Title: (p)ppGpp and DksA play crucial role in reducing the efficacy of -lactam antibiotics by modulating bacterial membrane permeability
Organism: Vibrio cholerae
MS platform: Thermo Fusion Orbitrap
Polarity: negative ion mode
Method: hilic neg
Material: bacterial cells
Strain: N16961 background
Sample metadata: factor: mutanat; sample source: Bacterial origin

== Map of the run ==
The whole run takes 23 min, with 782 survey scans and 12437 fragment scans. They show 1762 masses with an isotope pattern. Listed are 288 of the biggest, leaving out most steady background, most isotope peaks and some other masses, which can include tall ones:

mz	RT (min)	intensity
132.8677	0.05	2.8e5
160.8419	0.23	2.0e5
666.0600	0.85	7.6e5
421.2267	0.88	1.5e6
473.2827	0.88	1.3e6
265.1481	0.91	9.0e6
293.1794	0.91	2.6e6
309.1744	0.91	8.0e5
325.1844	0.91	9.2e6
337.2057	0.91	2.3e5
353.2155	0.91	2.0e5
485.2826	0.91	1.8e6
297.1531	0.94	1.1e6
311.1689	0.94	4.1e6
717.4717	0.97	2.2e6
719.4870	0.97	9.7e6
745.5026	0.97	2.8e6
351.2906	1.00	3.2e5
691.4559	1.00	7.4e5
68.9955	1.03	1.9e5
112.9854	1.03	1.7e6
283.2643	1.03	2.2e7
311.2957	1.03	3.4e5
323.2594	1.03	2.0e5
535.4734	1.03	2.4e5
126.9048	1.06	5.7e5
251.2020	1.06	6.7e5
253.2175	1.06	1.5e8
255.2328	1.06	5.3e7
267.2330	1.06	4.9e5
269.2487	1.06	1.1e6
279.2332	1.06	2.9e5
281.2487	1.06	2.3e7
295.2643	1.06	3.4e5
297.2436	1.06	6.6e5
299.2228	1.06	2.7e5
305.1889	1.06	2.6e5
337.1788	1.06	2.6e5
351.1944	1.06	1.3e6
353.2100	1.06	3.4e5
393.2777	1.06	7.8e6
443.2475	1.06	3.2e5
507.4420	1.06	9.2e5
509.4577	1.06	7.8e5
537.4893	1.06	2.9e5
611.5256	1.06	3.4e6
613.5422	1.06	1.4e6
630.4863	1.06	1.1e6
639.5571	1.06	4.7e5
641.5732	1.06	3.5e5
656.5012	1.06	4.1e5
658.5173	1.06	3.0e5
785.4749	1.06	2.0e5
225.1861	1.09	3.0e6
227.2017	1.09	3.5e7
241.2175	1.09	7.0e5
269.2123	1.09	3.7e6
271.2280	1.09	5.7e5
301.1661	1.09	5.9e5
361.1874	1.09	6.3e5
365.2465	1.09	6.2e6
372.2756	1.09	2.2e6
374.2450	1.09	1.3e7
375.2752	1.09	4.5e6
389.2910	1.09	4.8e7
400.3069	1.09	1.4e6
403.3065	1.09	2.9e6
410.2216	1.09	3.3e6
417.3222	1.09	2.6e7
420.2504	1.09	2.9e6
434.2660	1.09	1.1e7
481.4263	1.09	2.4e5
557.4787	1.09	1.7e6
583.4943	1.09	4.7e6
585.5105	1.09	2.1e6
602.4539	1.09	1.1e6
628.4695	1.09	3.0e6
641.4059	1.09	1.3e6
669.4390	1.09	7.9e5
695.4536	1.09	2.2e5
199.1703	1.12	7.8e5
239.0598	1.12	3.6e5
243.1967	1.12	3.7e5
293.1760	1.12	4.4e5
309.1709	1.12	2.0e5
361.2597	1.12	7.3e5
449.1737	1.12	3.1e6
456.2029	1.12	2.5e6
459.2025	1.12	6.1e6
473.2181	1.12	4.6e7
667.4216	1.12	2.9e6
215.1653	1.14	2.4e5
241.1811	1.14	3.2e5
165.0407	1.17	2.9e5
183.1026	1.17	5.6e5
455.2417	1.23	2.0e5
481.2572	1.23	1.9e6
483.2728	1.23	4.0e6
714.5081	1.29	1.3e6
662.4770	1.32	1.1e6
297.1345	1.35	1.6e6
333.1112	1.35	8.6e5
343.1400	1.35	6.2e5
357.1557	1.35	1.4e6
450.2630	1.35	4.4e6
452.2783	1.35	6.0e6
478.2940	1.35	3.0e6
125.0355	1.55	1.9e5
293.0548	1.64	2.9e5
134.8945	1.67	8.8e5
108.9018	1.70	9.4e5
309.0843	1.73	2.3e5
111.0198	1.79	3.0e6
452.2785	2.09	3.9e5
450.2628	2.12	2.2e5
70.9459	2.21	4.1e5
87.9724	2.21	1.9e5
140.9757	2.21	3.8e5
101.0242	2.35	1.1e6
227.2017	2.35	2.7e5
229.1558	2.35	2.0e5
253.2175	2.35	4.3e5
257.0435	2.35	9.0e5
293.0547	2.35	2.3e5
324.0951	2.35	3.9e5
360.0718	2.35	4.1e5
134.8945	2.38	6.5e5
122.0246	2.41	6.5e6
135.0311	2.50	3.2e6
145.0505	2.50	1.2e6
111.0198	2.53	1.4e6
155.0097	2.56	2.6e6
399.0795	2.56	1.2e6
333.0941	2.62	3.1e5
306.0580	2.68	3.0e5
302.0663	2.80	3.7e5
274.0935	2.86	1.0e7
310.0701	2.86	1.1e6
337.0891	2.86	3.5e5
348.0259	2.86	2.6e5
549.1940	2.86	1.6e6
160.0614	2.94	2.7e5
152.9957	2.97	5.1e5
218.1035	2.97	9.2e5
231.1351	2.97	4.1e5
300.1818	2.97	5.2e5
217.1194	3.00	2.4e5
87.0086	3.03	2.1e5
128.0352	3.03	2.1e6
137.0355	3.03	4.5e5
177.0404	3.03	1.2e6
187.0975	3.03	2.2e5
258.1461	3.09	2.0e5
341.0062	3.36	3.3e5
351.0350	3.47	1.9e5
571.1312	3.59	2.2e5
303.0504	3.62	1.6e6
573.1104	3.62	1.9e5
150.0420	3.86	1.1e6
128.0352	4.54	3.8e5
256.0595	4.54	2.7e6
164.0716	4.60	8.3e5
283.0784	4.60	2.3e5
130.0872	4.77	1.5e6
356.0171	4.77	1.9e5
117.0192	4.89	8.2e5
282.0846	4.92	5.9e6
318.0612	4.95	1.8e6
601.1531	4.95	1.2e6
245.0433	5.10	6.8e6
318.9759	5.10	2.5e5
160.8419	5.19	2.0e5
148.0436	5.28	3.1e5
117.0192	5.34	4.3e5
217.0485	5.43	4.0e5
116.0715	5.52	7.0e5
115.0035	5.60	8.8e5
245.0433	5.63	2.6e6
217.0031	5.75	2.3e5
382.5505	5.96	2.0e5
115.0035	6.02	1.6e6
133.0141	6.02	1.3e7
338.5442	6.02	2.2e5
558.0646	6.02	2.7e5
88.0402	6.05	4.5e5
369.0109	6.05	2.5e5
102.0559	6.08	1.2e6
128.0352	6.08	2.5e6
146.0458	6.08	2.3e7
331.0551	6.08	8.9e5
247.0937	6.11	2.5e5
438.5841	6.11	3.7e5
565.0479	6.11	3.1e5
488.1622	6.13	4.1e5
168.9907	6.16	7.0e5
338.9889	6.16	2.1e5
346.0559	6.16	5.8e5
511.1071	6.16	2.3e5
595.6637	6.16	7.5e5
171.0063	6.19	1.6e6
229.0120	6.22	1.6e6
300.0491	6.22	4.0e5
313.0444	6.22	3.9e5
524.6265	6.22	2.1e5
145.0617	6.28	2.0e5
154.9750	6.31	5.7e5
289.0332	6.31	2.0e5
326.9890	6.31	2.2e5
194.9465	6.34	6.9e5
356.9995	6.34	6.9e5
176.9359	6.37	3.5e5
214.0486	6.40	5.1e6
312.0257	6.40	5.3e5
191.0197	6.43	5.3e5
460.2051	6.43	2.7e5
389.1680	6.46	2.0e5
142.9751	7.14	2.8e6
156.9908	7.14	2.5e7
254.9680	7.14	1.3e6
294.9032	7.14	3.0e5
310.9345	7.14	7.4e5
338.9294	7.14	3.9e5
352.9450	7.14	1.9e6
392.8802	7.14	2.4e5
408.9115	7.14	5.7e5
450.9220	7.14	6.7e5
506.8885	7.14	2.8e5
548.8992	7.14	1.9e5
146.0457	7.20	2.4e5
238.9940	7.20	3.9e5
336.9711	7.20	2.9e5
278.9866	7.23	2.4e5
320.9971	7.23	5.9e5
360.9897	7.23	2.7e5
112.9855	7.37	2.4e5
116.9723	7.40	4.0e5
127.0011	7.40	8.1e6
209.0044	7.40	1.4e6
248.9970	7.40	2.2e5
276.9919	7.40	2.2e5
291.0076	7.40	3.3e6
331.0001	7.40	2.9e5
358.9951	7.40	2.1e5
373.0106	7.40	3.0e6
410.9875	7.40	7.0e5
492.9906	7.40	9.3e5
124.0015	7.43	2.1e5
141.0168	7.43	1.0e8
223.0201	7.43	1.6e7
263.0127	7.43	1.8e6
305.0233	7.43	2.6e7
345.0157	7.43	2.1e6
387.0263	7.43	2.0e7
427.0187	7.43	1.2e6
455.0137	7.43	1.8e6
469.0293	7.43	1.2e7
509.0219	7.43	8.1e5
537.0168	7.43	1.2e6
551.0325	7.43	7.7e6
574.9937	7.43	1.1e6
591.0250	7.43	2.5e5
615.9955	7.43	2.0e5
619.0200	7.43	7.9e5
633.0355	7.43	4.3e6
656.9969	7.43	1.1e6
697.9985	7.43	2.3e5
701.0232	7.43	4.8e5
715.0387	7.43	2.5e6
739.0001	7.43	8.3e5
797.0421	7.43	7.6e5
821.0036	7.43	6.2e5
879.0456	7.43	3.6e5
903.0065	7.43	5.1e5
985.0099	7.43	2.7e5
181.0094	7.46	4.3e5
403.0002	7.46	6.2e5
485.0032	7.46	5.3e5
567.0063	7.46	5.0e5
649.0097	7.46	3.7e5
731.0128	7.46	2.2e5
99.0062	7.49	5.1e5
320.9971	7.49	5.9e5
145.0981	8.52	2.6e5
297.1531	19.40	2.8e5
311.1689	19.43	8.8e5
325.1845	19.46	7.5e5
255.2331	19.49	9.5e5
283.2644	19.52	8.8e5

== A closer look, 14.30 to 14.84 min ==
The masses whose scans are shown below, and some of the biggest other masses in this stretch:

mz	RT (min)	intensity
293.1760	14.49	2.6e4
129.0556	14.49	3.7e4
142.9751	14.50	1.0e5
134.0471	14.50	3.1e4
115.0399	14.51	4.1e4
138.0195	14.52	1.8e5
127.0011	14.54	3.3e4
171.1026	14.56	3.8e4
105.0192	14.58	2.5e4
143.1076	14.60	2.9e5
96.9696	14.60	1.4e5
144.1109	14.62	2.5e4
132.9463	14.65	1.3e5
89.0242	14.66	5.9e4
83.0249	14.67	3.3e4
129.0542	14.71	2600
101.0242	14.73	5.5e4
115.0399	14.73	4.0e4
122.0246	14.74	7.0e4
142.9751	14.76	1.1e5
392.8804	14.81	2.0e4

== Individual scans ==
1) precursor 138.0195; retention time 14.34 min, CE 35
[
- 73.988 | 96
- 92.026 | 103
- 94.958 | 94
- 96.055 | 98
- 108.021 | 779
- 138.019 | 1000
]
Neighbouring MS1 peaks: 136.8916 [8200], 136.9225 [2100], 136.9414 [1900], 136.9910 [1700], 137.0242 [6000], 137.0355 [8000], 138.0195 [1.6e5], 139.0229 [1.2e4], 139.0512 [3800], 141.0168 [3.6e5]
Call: Likely formula C6H5NO3 ([M-H]-, ion C6H4NO3-).

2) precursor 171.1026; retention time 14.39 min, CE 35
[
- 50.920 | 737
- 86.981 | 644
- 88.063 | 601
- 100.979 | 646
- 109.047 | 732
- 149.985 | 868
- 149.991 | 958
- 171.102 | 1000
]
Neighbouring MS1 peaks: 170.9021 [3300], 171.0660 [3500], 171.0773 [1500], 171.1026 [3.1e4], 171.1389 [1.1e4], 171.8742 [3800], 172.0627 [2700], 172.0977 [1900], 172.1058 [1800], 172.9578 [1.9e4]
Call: Tentative composition C9H15O3-. A better scan would help confirm this. Much of the strong signal is not assigned to this ion.

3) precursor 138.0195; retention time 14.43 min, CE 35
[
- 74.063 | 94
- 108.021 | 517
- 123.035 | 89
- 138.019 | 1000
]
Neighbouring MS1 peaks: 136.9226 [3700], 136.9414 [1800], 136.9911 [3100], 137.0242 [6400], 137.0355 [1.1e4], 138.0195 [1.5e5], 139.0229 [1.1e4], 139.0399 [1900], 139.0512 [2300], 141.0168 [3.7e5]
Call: Likely formula C6H5NO3 ([M-H]-, ion C6H4NO3-).

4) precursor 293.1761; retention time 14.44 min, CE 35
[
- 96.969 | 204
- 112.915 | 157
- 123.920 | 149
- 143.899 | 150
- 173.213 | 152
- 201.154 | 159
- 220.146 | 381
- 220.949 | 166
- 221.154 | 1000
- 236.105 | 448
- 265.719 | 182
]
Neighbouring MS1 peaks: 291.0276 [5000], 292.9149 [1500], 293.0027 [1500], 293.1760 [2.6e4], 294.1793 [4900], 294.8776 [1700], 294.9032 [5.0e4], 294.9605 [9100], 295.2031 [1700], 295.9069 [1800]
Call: The ion is C17H25O4-. A better scan would help confirm this.
Fragment ions: 236.105 C13H16O4-•; 221.154 C14H21O2-; 220.146 C14H20O2-•

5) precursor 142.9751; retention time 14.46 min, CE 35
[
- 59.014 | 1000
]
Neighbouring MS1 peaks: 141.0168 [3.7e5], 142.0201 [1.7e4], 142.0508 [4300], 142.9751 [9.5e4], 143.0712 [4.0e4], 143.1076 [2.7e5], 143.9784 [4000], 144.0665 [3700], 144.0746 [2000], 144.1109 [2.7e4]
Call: Tentative composition C2H4ClO5-. This ion alone may not settle the call. The spectrum may be mixed.

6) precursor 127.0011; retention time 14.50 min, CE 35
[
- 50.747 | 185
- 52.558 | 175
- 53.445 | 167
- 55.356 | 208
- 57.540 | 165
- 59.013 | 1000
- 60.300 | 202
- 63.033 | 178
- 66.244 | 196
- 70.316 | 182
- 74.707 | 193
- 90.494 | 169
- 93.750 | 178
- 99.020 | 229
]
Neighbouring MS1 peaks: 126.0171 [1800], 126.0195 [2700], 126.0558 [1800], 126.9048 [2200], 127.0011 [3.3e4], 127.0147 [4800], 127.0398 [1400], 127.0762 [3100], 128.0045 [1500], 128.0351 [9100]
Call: Tentative composition C3H4NaO4-. This ion alone may not settle the call. Much of the strong signal is not assigned to this ion.

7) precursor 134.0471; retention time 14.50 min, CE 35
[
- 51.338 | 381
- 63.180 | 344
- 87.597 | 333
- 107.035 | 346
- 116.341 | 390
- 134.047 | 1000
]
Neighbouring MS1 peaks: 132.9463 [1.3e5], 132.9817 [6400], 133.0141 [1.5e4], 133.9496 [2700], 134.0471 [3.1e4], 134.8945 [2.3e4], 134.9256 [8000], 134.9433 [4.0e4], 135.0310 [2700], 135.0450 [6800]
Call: The ion is C5H4N5-. A better scan would help confirm this. Much of the strong signal is not assigned to this ion.

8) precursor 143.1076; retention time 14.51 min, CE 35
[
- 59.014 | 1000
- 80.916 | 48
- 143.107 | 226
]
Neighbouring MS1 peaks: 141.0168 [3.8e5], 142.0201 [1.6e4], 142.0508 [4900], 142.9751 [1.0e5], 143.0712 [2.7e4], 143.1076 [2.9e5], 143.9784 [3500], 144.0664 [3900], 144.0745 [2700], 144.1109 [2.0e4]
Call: Likely formula C8H16O2 ([M-H]-, ion C8H15O2-).
Structure candidates for C8H16O2 [M-H]-, most likely first: 27% octanoate, CCCCCCCC(=O)O; 6% Hexyl acetate, CCCCCCOC(C)=O; 67% other
Fragment ions: 143.107 C8H15O2- precursor; 59.014 C2H3O2-

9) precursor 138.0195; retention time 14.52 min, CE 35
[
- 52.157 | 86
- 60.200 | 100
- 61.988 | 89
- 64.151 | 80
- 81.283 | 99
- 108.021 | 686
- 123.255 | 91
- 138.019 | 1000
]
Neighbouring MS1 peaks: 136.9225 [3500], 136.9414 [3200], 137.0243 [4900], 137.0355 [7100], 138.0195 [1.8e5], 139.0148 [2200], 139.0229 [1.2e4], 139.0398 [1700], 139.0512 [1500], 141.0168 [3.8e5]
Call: The ion is C6H4NO3-.

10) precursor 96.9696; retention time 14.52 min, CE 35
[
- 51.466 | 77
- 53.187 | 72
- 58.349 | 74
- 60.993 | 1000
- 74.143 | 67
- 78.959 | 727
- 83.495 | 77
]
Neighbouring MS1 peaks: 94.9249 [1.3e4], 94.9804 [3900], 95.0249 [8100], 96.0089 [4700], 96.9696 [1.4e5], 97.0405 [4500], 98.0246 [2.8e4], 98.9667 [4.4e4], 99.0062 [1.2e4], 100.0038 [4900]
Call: Likely formula CH3ClO3 ([M-H]-, ion CH2ClO3-). A better scan would help confirm this.
Structure candidates, most likely first: 24% chloromethanetriol, OC(O)(O)Cl as [M-H]-; 6% Carbonic acid, O=C(O)O as [M+Cl]-; 70% other
Fragment ions: 78.959 CClO2-; 60.993 CHO3-

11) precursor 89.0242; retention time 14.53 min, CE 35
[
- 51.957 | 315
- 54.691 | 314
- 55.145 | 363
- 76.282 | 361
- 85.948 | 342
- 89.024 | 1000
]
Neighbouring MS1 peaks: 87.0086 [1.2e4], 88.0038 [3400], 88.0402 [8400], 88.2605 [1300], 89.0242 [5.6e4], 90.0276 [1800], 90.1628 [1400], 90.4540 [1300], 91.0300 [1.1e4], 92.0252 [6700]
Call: The ion is C3H5O3-. A better scan would help confirm this. Much of the strong signal is not assigned to this ion.

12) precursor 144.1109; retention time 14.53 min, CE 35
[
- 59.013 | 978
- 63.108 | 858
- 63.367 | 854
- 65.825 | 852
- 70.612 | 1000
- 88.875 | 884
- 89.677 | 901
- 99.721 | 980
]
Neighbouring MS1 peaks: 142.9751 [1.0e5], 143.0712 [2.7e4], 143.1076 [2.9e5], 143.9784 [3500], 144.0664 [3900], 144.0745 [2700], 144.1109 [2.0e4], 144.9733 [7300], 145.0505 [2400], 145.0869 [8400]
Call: Tentative composition C8H15O2-. What was isolated is the M+1 isotope of that ion.

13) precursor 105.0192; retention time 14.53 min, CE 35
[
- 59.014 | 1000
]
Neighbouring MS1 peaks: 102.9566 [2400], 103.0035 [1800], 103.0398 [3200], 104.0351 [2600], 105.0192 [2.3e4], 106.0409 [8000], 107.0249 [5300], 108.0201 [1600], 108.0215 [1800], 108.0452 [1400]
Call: The ion is C3H5O4-. A better scan would help confirm this.
Fragment ions: 59.014 C2H3O2-

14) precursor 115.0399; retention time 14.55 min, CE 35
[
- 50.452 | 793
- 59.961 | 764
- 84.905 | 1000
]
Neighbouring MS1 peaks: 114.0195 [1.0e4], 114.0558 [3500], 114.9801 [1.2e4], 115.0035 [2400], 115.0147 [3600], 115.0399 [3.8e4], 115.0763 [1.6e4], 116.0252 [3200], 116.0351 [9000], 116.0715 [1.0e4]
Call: The ion is C5H7O3-. A better scan would help confirm this. Much of the strong signal is not assigned to this ion.

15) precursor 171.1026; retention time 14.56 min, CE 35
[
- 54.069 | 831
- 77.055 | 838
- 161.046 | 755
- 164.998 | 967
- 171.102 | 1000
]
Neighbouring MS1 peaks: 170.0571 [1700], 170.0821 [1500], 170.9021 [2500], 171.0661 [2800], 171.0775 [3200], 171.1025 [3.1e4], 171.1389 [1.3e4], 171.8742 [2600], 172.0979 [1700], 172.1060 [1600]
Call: Tentative composition C9H15O3-. A better scan would help confirm this. Much of the strong signal is not assigned to this ion.

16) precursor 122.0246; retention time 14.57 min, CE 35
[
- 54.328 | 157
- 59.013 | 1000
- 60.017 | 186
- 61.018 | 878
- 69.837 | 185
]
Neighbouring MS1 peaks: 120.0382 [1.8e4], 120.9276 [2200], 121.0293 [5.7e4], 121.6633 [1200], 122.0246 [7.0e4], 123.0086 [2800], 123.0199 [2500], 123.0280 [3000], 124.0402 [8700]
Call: The ion is C6H4NO2-. A better scan would help confirm this.

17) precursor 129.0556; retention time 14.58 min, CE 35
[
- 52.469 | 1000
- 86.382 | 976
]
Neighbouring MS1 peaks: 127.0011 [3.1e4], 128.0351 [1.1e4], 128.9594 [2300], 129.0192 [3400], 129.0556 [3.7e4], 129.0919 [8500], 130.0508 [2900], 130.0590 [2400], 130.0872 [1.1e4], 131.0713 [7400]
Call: The ion is C6H9O3-. A better scan would help confirm this. Much of the strong signal is not assigned to this ion.

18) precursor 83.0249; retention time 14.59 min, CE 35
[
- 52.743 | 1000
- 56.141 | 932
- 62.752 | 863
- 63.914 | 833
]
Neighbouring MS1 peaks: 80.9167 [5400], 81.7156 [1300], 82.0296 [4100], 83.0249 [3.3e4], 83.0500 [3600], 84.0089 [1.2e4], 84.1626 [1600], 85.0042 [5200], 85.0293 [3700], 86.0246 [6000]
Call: Tentative composition C3H3N2O-. A better scan would help confirm this. Much of the strong signal is not assigned to this ion.

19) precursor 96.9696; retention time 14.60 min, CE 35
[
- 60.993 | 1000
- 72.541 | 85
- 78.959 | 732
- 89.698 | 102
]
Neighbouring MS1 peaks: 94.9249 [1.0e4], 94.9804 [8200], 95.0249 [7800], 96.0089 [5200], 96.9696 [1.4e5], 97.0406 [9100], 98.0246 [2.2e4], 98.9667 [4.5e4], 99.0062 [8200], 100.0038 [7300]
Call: Likely formula CH3ClO3 ([M-H]-, ion CH2ClO3-). A better scan would help confirm this.
Structure candidates, most likely first: 28% chloromethanetriol, OC(O)(O)Cl as [M-H]-; 6% Carbonic acid, O=C(O)O as [M+Cl]-; 66% other
Fragment ions: 78.959 CClO2-; 60.993 CHO3-

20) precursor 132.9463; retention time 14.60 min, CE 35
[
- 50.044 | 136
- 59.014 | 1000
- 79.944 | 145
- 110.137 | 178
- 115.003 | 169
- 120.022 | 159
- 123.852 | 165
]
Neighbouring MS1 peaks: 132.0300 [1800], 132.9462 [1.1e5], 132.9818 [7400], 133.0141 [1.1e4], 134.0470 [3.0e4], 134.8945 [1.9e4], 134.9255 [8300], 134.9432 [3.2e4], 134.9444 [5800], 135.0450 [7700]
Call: Unknown.

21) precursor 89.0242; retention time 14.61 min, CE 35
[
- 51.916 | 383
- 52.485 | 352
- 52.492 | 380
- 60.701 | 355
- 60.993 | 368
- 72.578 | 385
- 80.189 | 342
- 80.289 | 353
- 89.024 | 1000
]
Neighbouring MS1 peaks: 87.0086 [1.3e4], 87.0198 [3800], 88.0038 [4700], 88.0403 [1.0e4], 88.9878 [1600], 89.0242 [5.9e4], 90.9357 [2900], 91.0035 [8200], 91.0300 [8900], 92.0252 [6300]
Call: The ion is C3H5O3-. A better scan would help confirm this. Much of the strong signal is not assigned to this ion.

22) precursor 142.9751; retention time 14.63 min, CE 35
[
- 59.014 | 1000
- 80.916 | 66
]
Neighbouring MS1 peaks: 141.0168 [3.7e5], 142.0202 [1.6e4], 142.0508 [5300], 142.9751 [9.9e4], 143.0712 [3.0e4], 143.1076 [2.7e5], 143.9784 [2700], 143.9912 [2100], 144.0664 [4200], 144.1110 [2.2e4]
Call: Tentative composition C2H4ClO5-. This ion alone may not settle the call. The spectrum may be mixed.

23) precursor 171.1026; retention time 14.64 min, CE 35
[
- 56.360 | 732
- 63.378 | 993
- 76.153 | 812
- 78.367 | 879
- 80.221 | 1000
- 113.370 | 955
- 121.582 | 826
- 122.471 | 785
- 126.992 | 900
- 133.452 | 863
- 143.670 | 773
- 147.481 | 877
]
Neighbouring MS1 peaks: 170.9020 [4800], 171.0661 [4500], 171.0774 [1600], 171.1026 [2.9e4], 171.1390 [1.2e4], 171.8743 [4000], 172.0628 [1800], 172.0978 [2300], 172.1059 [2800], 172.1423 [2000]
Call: Tentative composition C9H15O3-. A better scan would help confirm this. Much of the strong signal is not assigned to this ion.

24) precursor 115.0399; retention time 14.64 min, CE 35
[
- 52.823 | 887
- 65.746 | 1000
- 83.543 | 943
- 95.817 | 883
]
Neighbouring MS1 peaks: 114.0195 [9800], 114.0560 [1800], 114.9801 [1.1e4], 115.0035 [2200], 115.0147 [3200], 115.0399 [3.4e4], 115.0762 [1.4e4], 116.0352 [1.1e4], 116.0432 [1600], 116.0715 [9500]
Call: Tentative composition C5H7O3-. A better scan would help confirm this. Much of the strong signal is not assigned to this ion.

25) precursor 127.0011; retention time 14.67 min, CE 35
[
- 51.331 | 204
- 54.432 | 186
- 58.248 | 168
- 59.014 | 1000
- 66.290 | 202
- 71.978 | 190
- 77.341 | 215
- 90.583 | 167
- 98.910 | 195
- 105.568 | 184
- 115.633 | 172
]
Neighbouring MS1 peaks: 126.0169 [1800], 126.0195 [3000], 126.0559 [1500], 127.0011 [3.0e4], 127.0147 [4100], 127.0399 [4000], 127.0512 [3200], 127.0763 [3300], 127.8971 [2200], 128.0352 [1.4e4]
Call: Tentative composition C3H4NaO4-. This ion alone may not settle the call. Much of the strong signal is not assigned to this ion.

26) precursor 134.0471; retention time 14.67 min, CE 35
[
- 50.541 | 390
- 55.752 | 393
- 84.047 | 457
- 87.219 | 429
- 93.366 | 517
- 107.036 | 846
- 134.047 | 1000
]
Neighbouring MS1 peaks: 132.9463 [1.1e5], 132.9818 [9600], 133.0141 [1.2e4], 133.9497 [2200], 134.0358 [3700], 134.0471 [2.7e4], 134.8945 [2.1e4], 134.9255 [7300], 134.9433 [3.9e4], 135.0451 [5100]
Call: The ion is C5H4N5-. A better scan would help confirm this. Much of the strong signal is not assigned to this ion.

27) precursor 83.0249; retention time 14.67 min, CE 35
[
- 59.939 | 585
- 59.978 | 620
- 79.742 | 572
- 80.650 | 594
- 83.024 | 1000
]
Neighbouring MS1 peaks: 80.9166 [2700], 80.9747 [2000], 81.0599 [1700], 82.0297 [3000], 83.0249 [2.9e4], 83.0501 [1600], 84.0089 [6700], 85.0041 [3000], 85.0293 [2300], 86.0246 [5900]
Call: Tentative composition C3H3N2O-. A better scan would help confirm this. Much of the strong signal is not assigned to this ion.

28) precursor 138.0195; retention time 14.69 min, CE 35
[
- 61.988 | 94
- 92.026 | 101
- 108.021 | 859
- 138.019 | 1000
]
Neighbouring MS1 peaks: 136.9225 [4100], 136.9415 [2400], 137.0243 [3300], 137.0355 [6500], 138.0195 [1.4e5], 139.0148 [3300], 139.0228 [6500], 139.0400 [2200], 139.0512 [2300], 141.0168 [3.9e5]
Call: The ion is C6H4NO3-.

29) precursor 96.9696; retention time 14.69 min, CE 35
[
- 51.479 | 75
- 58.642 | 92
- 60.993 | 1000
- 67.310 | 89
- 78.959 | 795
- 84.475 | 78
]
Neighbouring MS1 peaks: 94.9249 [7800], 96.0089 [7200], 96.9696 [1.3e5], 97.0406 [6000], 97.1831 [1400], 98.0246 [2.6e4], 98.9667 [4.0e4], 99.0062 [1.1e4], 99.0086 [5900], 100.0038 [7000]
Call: Likely formula CH3ClO3 ([M-H]-, ion CH2ClO3-). A better scan would help confirm this.
Structure candidates, most likely first: 28% chloromethanetriol, OC(O)(O)Cl as [M-H]-; 6% Carbonic acid, O=C(O)O as [M+Cl]-; 66% other
Fragment ions: 78.959 CClO2-; 60.993 CHO3-

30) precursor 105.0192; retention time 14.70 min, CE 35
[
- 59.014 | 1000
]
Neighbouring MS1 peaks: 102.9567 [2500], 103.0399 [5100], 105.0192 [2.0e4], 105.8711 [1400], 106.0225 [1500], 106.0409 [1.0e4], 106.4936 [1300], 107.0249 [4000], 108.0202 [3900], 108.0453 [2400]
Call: The ion is C3H5O4-. A better scan would help confirm this.
Fragment ions: 59.014 C2H3O2-

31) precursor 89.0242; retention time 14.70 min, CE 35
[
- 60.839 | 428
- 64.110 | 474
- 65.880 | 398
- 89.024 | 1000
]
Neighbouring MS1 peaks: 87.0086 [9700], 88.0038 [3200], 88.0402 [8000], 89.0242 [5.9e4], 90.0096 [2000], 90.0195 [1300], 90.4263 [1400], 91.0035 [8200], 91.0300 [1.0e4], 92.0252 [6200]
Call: The ion is C3H5O3-. May be an in-source fragment. Much of the strong signal is not assigned to this ion.

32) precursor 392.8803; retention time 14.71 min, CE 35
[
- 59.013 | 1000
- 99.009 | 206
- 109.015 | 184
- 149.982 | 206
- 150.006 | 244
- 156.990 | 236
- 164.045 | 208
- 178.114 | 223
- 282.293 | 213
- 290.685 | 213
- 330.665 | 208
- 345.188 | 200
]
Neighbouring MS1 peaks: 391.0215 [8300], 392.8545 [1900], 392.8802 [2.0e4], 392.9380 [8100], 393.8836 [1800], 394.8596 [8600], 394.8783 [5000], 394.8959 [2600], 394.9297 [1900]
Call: No annotation.

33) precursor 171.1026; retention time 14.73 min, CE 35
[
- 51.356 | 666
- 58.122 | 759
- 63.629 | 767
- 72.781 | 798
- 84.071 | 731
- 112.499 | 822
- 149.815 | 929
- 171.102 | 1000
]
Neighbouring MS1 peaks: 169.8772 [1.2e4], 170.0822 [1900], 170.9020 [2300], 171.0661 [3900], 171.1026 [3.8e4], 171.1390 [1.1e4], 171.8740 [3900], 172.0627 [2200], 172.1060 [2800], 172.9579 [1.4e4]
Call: Tentative composition C9H15O3-. A better scan would help confirm this. Much of the strong signal is not assigned to this ion.

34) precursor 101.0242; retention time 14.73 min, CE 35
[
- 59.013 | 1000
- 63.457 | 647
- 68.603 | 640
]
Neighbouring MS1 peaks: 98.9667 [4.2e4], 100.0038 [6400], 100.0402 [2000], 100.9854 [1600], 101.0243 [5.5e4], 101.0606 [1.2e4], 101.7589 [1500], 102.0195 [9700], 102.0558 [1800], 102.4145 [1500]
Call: The ion is C4H5O3-. A better scan would help confirm this. Much of the strong signal is not assigned to this ion.

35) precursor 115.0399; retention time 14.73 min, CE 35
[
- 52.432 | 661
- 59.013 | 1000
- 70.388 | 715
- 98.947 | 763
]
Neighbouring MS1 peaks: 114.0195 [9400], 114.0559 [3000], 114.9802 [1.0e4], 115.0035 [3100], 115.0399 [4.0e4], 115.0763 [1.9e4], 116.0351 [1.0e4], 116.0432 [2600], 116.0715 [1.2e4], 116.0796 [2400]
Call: The ion is C5H7O3-. A better scan would help confirm this. Much of the strong signal is not assigned to this ion.

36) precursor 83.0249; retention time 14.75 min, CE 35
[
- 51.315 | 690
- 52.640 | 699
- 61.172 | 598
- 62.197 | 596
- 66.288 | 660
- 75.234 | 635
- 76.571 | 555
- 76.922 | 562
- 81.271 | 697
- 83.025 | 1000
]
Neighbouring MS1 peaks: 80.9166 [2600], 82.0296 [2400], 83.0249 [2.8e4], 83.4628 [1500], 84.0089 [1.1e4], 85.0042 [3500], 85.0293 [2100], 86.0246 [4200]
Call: Tentative composition C3H3N2O-. A better scan would help confirm this. Much of the strong signal is not assigned to this ion.

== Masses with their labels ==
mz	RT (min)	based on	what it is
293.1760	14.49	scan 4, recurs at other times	probably C17H25O4- (perhaps background, or a peak's tail)
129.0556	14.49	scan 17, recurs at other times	probably C6H9O3- (the spectrum may be mixed) (perhaps background, or a peak's tail)
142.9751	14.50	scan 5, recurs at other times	tentatively C2H4ClO5- (the spectrum may be mixed) (perhaps background, or a peak's tail)
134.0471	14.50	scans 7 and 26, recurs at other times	probably C5H4N5- (the spectrum may be mixed) (perhaps background, or a peak's tail)
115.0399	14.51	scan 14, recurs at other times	probably C5H7O3- (the spectrum may be mixed) (perhaps background, or a peak's tail)
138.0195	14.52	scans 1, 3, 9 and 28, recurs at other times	probably C6H5NO3 [M-H]- (perhaps background, or a peak's tail)
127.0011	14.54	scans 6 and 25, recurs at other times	tentatively C3H4NaO4- (the spectrum may be mixed) (perhaps background, or a peak's tail)
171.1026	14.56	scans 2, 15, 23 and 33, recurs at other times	tentatively C9H15O3- (the spectrum may be mixed) (perhaps background, or a peak's tail)
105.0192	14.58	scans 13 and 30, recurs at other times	probably C3H5O4- (perhaps background, or a peak's tail)
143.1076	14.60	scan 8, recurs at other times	probably C8H16O2 [M-H]- (perhaps background, or a peak's tail)
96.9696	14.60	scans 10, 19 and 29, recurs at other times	probably CH3ClO3 [M-H]- (perhaps background, or a peak's tail)
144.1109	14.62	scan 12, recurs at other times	perhaps an isotope peak of C8H15O2- (perhaps background, or a peak's tail)
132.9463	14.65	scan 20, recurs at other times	unknown (perhaps background, or a peak's tail)
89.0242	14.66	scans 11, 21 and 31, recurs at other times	probably C3H5O3- (the spectrum may be mixed) (perhaps background, or a peak's tail)
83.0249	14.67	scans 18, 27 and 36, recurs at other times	tentatively C3H3N2O- (the spectrum may be mixed) (perhaps background, or a peak's tail)
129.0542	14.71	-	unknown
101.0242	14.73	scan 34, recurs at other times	probably C4H5O3- (the spectrum may be mixed) (perhaps background, or a peak's tail)
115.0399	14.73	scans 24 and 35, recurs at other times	tentatively C5H7O3- (the spectrum may be mixed) (perhaps background, or a peak's tail)
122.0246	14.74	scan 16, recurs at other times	probably C6H4NO2- (perhaps background, or a peak's tail)
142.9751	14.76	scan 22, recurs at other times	tentatively C2H4ClO5- (the spectrum may be mixed) (perhaps background, or a peak's tail)
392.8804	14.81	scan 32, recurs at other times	unknown (perhaps background, or a peak's tail)